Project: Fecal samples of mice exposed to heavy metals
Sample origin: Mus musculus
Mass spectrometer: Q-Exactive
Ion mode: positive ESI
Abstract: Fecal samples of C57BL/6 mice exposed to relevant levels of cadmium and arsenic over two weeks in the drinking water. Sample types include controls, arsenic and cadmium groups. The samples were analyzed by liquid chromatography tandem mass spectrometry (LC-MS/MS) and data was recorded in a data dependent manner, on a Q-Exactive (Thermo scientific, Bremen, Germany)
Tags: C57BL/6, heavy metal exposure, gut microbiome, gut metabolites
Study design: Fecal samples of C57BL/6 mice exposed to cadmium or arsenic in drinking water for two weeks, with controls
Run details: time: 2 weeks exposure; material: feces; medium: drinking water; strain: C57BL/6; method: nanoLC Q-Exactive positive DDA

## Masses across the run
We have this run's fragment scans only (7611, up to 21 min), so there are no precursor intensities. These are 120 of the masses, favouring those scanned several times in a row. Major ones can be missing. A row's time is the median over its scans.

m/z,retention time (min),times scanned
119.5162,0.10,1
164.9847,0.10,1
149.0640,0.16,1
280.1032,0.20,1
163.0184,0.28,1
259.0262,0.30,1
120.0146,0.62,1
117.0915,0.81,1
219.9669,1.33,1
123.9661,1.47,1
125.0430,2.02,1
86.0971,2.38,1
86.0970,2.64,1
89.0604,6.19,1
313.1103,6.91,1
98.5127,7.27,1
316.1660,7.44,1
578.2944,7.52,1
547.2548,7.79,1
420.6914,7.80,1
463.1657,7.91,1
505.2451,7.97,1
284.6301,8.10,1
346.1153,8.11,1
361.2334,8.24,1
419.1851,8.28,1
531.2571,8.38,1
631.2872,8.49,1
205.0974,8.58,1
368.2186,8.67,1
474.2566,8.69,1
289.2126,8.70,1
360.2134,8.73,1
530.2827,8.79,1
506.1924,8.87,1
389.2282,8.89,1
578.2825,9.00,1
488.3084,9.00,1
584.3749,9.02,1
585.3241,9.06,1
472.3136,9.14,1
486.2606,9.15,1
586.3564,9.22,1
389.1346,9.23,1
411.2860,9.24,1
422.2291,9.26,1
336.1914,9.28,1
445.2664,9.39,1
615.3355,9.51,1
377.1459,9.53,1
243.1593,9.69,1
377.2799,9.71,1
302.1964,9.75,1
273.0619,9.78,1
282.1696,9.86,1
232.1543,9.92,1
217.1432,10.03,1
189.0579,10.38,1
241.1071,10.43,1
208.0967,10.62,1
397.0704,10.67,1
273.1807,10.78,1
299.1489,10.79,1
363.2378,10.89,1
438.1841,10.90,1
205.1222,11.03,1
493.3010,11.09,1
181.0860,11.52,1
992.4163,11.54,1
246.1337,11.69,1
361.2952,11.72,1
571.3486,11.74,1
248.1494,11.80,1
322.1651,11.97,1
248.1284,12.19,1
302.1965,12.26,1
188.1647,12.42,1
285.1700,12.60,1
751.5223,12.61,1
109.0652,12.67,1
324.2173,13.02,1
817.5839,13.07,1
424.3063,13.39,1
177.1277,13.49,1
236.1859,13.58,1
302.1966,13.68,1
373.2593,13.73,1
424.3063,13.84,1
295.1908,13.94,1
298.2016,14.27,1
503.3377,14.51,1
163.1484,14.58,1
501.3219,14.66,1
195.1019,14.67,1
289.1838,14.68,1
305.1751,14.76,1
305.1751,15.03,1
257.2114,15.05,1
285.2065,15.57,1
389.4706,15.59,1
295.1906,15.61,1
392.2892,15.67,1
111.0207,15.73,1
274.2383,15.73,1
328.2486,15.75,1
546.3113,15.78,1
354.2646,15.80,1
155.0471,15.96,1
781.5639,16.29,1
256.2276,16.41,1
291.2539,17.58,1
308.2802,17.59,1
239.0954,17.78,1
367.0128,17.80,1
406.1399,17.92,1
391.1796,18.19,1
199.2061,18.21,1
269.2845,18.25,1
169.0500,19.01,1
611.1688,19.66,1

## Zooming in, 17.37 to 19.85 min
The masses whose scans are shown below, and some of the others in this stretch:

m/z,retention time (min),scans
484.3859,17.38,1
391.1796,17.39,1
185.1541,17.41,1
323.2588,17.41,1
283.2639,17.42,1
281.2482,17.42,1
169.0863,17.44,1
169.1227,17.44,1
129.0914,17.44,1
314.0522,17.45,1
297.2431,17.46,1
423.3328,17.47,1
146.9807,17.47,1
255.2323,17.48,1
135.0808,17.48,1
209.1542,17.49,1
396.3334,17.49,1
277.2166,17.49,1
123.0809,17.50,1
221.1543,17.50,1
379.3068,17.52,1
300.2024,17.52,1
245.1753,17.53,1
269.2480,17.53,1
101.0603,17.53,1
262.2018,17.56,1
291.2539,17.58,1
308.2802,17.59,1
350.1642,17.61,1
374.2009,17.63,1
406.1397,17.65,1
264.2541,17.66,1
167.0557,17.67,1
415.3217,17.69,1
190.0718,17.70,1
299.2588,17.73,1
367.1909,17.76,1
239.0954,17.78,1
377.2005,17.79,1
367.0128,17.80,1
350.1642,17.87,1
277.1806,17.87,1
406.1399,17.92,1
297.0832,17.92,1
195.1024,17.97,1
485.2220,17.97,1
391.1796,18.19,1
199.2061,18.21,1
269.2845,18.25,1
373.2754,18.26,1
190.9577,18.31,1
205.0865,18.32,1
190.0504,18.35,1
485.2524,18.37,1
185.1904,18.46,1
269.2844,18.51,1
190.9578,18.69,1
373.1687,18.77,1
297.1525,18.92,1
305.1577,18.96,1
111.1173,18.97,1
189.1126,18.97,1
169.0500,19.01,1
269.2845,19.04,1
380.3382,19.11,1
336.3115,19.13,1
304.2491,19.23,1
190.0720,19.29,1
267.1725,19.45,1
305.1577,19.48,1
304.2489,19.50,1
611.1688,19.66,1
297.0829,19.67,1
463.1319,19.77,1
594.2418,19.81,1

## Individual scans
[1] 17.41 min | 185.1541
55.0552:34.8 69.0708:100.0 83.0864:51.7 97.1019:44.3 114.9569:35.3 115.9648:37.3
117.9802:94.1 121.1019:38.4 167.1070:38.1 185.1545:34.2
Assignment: Likely formula C11H20O2 ([M+H]+, ion C11H21O2+). Confidence 0.93.
Peak assignments: 185.1545 C11H21O2+ (precursor); 121.1019 C9H13+; 97.1019 C7H13+ loss of C4H8O2; 83.0864 C6H11+; 69.0708 C5H9+; 55.0552 C4H7+

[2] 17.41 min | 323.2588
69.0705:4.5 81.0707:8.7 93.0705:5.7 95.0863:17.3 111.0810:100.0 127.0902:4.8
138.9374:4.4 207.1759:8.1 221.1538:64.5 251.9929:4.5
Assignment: The ion is C20H35O3+. Confidence 1.00.
Peak assignments: 221.1538 C14H21O2+; 207.1759 C14H23O+; 111.0810 C7H11O+; 95.0863 C7H11+; 93.0705 C7H9+; 81.0707 C6H9+; 69.0705 C5H9+

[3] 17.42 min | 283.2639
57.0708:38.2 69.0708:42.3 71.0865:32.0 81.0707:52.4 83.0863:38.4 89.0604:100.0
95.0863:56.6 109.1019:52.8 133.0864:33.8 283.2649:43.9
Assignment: Likely formula C18H34O2 ([M+H]+, ion C18H35O2+). Confidence 0.82.
Peak assignments: 283.2649 C18H35O2+ (precursor); 109.1019 C8H13+; 95.0863 C7H11+; 83.0863 C6H11+; 81.0707 C6H9+; 71.0865 C5H11+; 69.0708 C5H9+; 57.0708 C4H9+

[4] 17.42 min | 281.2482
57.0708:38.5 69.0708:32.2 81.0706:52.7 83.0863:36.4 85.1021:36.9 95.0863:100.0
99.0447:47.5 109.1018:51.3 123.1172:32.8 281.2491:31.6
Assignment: The ion is C18H33O2+. Confidence 1.00.
Peak assignments: 281.2491 C18H33O2+ (precursor); 123.1172 C9H15+; 109.1018 C8H13+; 99.0447 C5H7O2+; 95.0863 C7H11+; 85.1021 C6H13+; 83.0863 C6H11+; 81.0706 C6H9+; 69.0708 C5H9+; 57.0708 C4H9+

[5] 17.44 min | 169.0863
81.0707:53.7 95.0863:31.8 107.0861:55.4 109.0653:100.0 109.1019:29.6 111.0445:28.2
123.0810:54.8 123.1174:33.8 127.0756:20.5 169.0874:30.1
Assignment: Likely formula C9H12O3 ([M+H]+, ion C9H13O3+). Confidence 0.76.
Peak assignments: 169.0874 C9H13O3+ (precursor); 127.0756 C7H11O2+ loss of C2H2O; 123.0810 C8H11O+ loss of CH2O2; 111.0445 C6H7O2+ loss of C3H6O; 109.0653 C7H9O+ loss of C2H4O2; 107.0861 C8H11+ loss of CH2O3; 95.0863 C7H11+ loss of C2H2O3; 81.0707 C6H9+ loss of C3H4O3

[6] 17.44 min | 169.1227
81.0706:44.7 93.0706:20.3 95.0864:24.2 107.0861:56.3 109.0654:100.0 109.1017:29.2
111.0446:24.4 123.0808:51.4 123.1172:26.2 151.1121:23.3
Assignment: Likely formula C10H16O2 ([M+H]+, ion C10H17O2+). Confidence 0.93.
Peak assignments: 151.1121 C10H15O+ loss of H2O; 123.1172 C9H15+ loss of CH2O2; 123.0808 C8H11O+ loss of C2H6O; 111.0446 C6H7O2+ loss of C4H10; 109.1017 C8H13+ loss of C2H4O2; 109.0654 C7H9O+ loss of C3H8O; 107.0861 C8H11+ loss of C2H6O2; 95.0864 C7H11+ loss of C3H6O2; 93.0706 C7H9+ loss of C3H8O2; 81.0706 C6H9+ loss of C4H8O2
Chance of each structure for C10H16O2 [M+H]+: diosphenol, CC1=C(O)C(=O)C(C(C)C)CC1 (11%); Geranic acid, CC(C)=CCCC(C)=CC(=O)O (5%); Massoia lactone, CCCCCC1CC=CC(=O)O1 (4%); none of these (80%)

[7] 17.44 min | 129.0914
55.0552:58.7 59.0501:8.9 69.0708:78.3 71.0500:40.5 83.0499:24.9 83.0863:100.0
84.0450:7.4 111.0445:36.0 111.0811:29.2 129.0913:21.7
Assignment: Likely formula C7H12O2 ([M+H]+, ion C7H13O2+). Confidence 0.89.
Peak assignments: 129.0913 C7H13O2+ (precursor); 111.0811 C7H11O+ loss of H2O; 83.0863 C6H11+ loss of CH2O2; 83.0499 C5H7O+ loss of C2H6O; 71.0500 C4H7O+ loss of C3H6O; 69.0708 C5H9+ loss of C2H4O2; 59.0501 C3H7O+ loss of C4H6O; 55.0552 C4H7+ loss of C3H6O2

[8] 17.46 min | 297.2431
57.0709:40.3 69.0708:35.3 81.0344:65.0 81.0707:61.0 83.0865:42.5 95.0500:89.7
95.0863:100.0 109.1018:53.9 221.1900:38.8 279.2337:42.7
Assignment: The ion is C18H33O3+. Confidence 1.00.
Peak assignments: 279.2337 C18H31O2+ loss of H2O; 221.1900 C15H25O+ loss of C3H8O2; 109.1018 C8H13+; 95.0863 C7H11+; 95.0500 C6H7O+; 83.0865 C6H11+; 81.0707 C6H9+; 81.0344 C5H5O+; 69.0708 C5H9+; 57.0709 C4H9+

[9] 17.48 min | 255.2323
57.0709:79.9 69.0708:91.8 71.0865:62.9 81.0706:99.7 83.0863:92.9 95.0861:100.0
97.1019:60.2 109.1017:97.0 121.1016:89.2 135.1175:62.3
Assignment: The ion is C16H31O2+. Confidence 1.00.
Peak assignments: 135.1175 C10H15+; 121.1016 C9H13+; 109.1017 C8H13+; 97.1019 C7H13+; 95.0861 C7H11+; 83.0863 C6H11+; 81.0706 C6H9+; 71.0865 C5H11+; 69.0708 C5H9+; 57.0709 C4H9+

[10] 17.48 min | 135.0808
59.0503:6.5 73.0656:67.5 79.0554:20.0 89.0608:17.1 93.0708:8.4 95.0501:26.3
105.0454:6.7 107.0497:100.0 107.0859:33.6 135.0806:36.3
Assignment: The ion is C9H11O+. Confidence 1.00.
Peak assignments: 135.0806 C9H11O+ (precursor); 107.0859 C8H11+ loss of CO; 107.0497 C7H7O+ loss of C2H4; 95.0501 C6H7O+ loss of C3H4; 93.0708 C7H9+ loss of C2H2O; 79.0554 C6H7+ loss of C3H4O; 59.0503 C3H7O+ loss of C6H4

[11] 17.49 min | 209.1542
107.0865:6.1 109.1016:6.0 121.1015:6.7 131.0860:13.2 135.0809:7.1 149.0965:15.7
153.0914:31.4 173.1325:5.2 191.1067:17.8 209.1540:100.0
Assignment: The ion is C13H21O2+. Confidence 1.00.
Peak assignments: 209.1540 C13H21O2+ (precursor); 173.1325 C13H17+ loss of 2 H2O; 153.0914 C9H13O2+ loss of C4H8; 149.0965 C10H13O+ loss of C3H8O; 135.0809 C9H11O+ loss of C4H10O; 131.0860 C10H11+; 121.1015 C9H13+ loss of C4H8O2; 109.1016 C8H13+; 107.0865 C8H11+

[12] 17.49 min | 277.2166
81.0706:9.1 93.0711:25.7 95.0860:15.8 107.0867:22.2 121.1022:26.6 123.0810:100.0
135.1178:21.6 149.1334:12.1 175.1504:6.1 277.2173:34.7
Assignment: The ion is C18H29O2+. Confidence 1.00.
Peak assignments: 277.2173 C18H29O2+ (precursor); 149.1334 C11H17+; 135.1178 C10H15+; 123.0810 C8H11O+; 121.1022 C9H13+; 107.0867 C8H11+; 95.0860 C7H11+; 93.0711 C7H9+; 81.0706 C6H9+

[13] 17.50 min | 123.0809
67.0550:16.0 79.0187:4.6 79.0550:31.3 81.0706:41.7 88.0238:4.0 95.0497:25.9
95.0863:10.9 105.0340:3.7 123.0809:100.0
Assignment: Likely formula C8H10O ([M+H]+, ion C8H11O+). Confidence 0.99.
Peak assignments: 123.0809 C8H11O+ (precursor); 95.0863 C7H11+ loss of CO; 95.0497 C6H7O+ loss of C2H4; 81.0706 C6H9+ loss of C2H2O; 79.0550 C6H7+ loss of C2H4O; 79.0187 C5H3O+ loss of C3H8; 67.0550 C5H7+ loss of C3H4O
Chance of each structure for C8H10O [M+H]+: 4-Ethylphenol, CCc1ccc(O)cc1 (7%); 1-Phenylethanol, CC(O)c1ccccc1 (7%); 2-Ethylphenol, CCc1ccccc1O (4%); 2-Methylbenzyl alcohol, Cc1ccccc1CO (3%); none of these (79%)

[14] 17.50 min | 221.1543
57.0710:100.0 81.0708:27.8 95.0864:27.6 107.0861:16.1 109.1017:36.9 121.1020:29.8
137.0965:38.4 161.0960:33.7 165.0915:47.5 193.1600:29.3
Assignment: Likely formula C14H20O2 ([M+H]+, ion C14H21O2+). Confidence 0.78.
Peak assignments: 193.1600 C13H21O+ loss of CO; 165.0915 C10H13O2+ loss of C4H8; 161.0960 C11H13O+ loss of C3H8O; 137.0965 C9H13O+ loss of C5H8O; 121.1020 C9H13+; 109.1017 C8H13+; 107.0861 C8H11+; 95.0864 C7H11+; 81.0708 C6H9+; 57.0710 C4H9+

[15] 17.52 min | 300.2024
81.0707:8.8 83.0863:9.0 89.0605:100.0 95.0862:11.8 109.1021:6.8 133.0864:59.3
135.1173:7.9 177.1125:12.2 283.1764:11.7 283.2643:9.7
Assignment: Best structure, with high confidence: Hexaethylene glycol, OCCOCCOCCOCCOCCOCCO (C12H26O7, [M+NH4]+). Confidence 0.90. Likely class: Organooxygen compounds.
Peak assignments: 283.1764 C12H27O7+ loss of NH3; 135.1173 C10H15+; 133.0864 C6H13O3+ (piece *CCOCCOCCO); 109.1021 C8H13+; 95.0862 C7H11+; 89.0605 C4H9O2+ (piece *CCOCCO); 83.0863 C6H11+; 81.0707 C6H9+
Chance of each structure for C12H26O7 [M+NH4]+: Hexaethylene glycol, OCCOCCOCCOCCOCCOCCO (90%); none of these (10%)

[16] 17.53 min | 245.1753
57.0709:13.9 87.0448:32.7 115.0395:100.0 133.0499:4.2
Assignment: Likely formula C13H24O4 ([M+H]+, ion C13H25O4+). Confidence 0.81. Likely class: Fatty Acyls.
Peak assignments: 133.0499 C5H9O4+; 115.0395 C5H7O3+; 87.0448 C4H7O2+; 57.0709 C4H9+

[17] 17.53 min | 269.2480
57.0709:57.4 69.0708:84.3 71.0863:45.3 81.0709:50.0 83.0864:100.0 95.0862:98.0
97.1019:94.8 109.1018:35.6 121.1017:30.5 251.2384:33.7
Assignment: Level 3: related to FA 16:1, with +CH2 (+14.0157 Da). So [M+H]+ of C17H32O2. Suggests one more CH2 (methylated form or homolog). The link is tentative.
Peak assignments: 251.2384 C17H31O+ loss of H2O; 121.1017 C9H13+; 109.1018 C8H13+; 97.1019 C7H13+; 95.0862 C7H11+; 83.0864 C6H11+; 81.0709 C6H9+; 71.0863 C5H11+; 69.0708 C5H9+; 57.0709 C4H9+

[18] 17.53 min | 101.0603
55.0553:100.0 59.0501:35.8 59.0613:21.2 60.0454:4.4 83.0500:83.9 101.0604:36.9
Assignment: The ion is C5H9O2+. Confidence 1.00. Likely class: Lactones. May be an in-source fragment.
Peak assignments: 101.0604 C5H9O2+ (precursor); 83.0500 C5H7O+ loss of H2O; 59.0501 C3H7O+ loss of C2H2O; 55.0553 C4H7+ loss of CH2O2

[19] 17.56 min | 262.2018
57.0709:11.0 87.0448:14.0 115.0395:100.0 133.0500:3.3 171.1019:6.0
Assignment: Appears at about the same time as scan 16, and the two masses fit one molecule, C13H24O4, as [M+H]+ there and [M+NH4]+ here. So this ion is probably C13H28NO4+.
Peak assignments: 115.0395 C5H7O3+; 87.0448 C4H7O2+; 57.0709 C4H9+

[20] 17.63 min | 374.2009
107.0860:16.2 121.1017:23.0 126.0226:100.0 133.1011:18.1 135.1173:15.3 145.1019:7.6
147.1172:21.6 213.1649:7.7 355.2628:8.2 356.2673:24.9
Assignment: Best ion formula, uncertain: C18H32NO5S+. Confidence 0.51.
Peak assignments: 213.1649 C16H21+; 147.1172 C11H15+; 145.1019 C11H13+; 135.1173 C10H15+; 133.1011 C10H13+; 126.0226 C2H8NO3S+; 121.1017 C9H13+; 107.0860 C8H11+

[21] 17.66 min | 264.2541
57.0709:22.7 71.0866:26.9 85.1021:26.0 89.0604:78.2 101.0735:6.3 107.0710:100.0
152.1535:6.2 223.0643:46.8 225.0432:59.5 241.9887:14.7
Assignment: Likely formula C14H30O3 ([M+NH4]+, ion C14H34NO3+). Confidence 0.91. Likely class: Organooxygen compounds.
Peak assignments: 107.0710 C4H11O3+; 85.1021 C6H13+; 71.0866 C5H11+; 57.0709 C4H9+
Chance of each structure for C14H30O3 [M+NH4]+: 2-(2-decoxyethoxy)ethanol, CCCCCCCCCCOCCOCCO (23%); 2-(2-decan-2-yloxyethoxy)ethanol, CCCCCCCCC(C)OCCOCCO (5%); 2-[2-(7-methylnonoxy)ethoxy]ethanol, CCC(C)CCCCCCOCCOCCO (4%); none of these (68%)

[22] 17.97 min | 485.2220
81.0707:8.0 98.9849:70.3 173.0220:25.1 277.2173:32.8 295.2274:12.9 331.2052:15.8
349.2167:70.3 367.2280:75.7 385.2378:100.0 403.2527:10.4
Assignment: Fragments with one fitting formula: 81.0707 C6H9+. Formula: undetermined. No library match.

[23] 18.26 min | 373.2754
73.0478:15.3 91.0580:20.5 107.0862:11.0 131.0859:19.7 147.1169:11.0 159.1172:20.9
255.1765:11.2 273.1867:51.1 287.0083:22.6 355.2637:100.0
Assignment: The ion is C24H37O3+. Confidence 0.97. Likely class: Steroids and steroid derivatives.
Peak assignments: 355.2637 C24H35O2+ loss of H2O; 273.1867 C18H25O2+; 255.1765 C18H23O+; 159.1172 C12H15+; 147.1169 C11H15+; 131.0859 C10H11+; 107.0862 C8H11+

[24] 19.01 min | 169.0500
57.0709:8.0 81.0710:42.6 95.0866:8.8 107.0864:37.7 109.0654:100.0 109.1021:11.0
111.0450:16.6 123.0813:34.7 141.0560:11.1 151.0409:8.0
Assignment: Likely formula C8H8O4 ([M+H]+, ion C8H9O4+). Confidence 0.92.
Peak assignments: 141.0560 C7H9O3+ loss of CO; 111.0450 C6H7O2+ loss of C2H2O2; 81.0710 C6H9+ loss of C2O4

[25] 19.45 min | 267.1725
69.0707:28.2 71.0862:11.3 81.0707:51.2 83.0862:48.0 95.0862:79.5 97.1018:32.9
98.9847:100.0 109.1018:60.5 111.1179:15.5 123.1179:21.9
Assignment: Likely formula C12H27O4P ([M+H]+, ion C12H28O4P+). Confidence 0.96. Likely class: Organic phosphoric acids and derivatives.
Peak assignments: 123.1179 C9H15+; 111.1179 C8H15+; 109.1018 C8H13+; 98.9847 H4O4P+; 97.1018 C7H13+; 95.0862 C7H11+; 83.0862 C6H11+; 81.0707 C6H9+; 71.0862 C5H11+; 69.0707 C5H9+
Chance of each structure for C12H27O4P [M+H]+: Dodecyl dihydrogen phosphate, CCCCCCCCCCCCOP(=O)(O)O (20%); none of these (80%)

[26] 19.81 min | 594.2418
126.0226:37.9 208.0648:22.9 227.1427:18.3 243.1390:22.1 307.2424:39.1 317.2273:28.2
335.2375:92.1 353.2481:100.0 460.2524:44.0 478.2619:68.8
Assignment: Likely formula C26H43NO10S2 ([M+H]+, ion C26H44NO10S2+). Confidence 0.90. Likely class: Steroids and steroid derivatives.
Peak assignments: 460.2524 C23H40O7S+•; 353.2481 C24H33O2+; 335.2375 C24H31O+; 317.2273 C24H29+; 307.2424 C23H31+; 243.1390 C16H19O2+; 208.0648 C7H14NO4S+; 126.0226 C2H8NO3S+
Chance of each structure for C26H43NO10S2 [M+H]+: CC(CCC(=O)NCCS(=O)(=O)O)C1CCC2C3C(=O)CC4CC(OS(=O)(=O)O)CCC4(C)C3CC(O)C12C (in silico) (7%); CC(CCC(=O)NCCS(=O)(=O)O)C1CCC2C3C(OS(=O)(=O)O)CC4CC(=O)CCC4(C)C3CC(O)C12C (in silico) (5%); none of these (88%)

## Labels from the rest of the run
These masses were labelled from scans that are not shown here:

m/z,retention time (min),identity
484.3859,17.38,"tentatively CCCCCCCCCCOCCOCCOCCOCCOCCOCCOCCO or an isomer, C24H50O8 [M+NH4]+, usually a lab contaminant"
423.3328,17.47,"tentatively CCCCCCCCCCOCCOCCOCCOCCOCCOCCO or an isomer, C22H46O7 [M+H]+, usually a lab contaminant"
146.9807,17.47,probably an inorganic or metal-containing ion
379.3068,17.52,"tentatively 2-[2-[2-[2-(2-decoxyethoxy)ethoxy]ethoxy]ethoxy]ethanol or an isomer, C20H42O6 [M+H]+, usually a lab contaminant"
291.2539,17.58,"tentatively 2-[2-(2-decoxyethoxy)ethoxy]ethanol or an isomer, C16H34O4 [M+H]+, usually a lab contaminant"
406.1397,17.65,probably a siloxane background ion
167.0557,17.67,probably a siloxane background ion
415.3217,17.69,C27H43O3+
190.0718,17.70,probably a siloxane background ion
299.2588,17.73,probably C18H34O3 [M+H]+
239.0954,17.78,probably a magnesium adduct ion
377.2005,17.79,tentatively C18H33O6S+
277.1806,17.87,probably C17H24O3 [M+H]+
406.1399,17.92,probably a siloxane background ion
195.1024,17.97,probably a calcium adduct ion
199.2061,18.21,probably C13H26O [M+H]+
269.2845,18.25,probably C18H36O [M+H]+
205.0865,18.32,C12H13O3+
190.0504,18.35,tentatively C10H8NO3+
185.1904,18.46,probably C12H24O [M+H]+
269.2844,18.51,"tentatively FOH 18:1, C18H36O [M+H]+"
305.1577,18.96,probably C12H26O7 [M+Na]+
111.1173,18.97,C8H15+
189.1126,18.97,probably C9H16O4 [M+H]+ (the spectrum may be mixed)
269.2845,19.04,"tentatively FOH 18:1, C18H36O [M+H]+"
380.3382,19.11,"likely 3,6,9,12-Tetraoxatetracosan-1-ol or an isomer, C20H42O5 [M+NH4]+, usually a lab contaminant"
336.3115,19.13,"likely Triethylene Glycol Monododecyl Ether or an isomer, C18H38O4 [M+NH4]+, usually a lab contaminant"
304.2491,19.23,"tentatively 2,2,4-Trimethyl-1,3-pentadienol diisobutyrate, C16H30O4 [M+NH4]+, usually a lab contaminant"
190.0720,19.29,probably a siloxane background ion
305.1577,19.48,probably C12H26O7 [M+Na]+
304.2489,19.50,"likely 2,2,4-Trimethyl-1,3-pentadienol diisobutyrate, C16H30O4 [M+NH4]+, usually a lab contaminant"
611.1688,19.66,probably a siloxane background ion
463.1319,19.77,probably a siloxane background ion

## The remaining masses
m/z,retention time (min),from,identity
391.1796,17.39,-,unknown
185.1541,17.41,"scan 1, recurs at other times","probably C11H20O2 [M+H]+ (perhaps background, or a peak's tail)"
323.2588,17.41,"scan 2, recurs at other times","C20H35O3+ (perhaps background, or a peak's tail)"
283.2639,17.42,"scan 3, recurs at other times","probably C18H34O2 [M+H]+ (perhaps background, or a peak's tail)"
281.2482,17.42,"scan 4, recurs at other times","C18H33O2+ (perhaps background, or a peak's tail)"
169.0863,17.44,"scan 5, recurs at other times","probably C9H12O3 [M+H]+ (perhaps background, or a peak's tail)"
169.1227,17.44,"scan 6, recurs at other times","probably C10H16O2 [M+H]+ (perhaps background, or a peak's tail)"
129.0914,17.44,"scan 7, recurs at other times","probably C7H12O2 [M+H]+ (perhaps background, or a peak's tail)"
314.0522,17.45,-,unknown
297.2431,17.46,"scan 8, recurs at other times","C18H33O3+ (perhaps background, or a peak's tail)"
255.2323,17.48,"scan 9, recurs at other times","C16H31O2+ (perhaps background, or a peak's tail)"
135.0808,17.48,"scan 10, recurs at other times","C9H11O+ (perhaps background, or a peak's tail)"
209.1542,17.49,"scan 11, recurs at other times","C13H21O2+ (perhaps background, or a peak's tail)"
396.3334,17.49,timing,"probably [M+NH4]+ of the molecule that gives 379.3068 (C20H42O6), usually a lab contaminant"
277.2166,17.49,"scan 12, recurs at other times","C18H29O2+ (perhaps background, or a peak's tail)"
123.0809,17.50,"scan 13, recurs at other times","probably C8H10O [M+H]+ (perhaps background, or a peak's tail)"
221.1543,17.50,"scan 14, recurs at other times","probably C14H20O2 [M+H]+ (perhaps background, or a peak's tail)"
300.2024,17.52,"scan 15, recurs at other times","Hexaethylene glycol, C12H26O7 [M+NH4]+, usually a lab contaminant (perhaps background, or a peak's tail)"
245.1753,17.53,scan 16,probably C13H24O4 [M+H]+
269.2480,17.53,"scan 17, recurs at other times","probably C17H32O2 [M+H]+ (perhaps background, or a peak's tail)"
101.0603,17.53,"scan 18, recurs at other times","C5H9O2+ (perhaps background, or a peak's tail)"
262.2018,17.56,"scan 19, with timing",probably [M+NH4]+ of the molecule that gives 245.1753 (C13H24O4)
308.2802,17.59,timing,"probably [M+NH4]+ of the molecule that gives 291.2539 (tentatively 2-[2-(2-decoxyethoxy)ethoxy]ethanol or an isomer), usually a lab contaminant"
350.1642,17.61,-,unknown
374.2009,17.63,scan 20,tentatively C18H32NO5S+
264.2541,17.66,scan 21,probably C14H30O3 [M+NH4]+
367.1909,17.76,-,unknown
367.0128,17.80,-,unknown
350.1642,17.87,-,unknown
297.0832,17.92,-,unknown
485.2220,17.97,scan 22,unknown
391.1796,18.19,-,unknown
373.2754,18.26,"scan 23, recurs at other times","C24H37O3+ (perhaps background, or a peak's tail)"
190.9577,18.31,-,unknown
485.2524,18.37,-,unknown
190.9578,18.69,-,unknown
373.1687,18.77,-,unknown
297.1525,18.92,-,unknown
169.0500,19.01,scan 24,probably C8H8O4 [M+H]+
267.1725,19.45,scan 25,probably C12H27O4P [M+H]+
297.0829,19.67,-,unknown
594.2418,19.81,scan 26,probably C26H43NO10S2 [M+H]+

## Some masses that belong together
- At 17.52 min, 2 masses probably come from one molecule, tentatively 2-[2-[2-[2-(2-decoxyethoxy)ethoxy]ethoxy]ethoxy]ethanol or an isomer (C20H42O6), usually a lab contaminant: 379.3068 [M+H]+ and 396.3334 [M+NH4]+.
- At 17.53 min, 2 masses probably come from one molecule, C13H24O4: 245.1753 [M+H]+ and 262.2018 [M+NH4]+.
- At 17.58 min, 2 masses probably come from one molecule, tentatively 2-[2-(2-decoxyethoxy)ethoxy]ethanol or an isomer (C16H34O4), usually a lab contaminant: 291.2539 [M+H]+ and 308.2802 [M+NH4]+.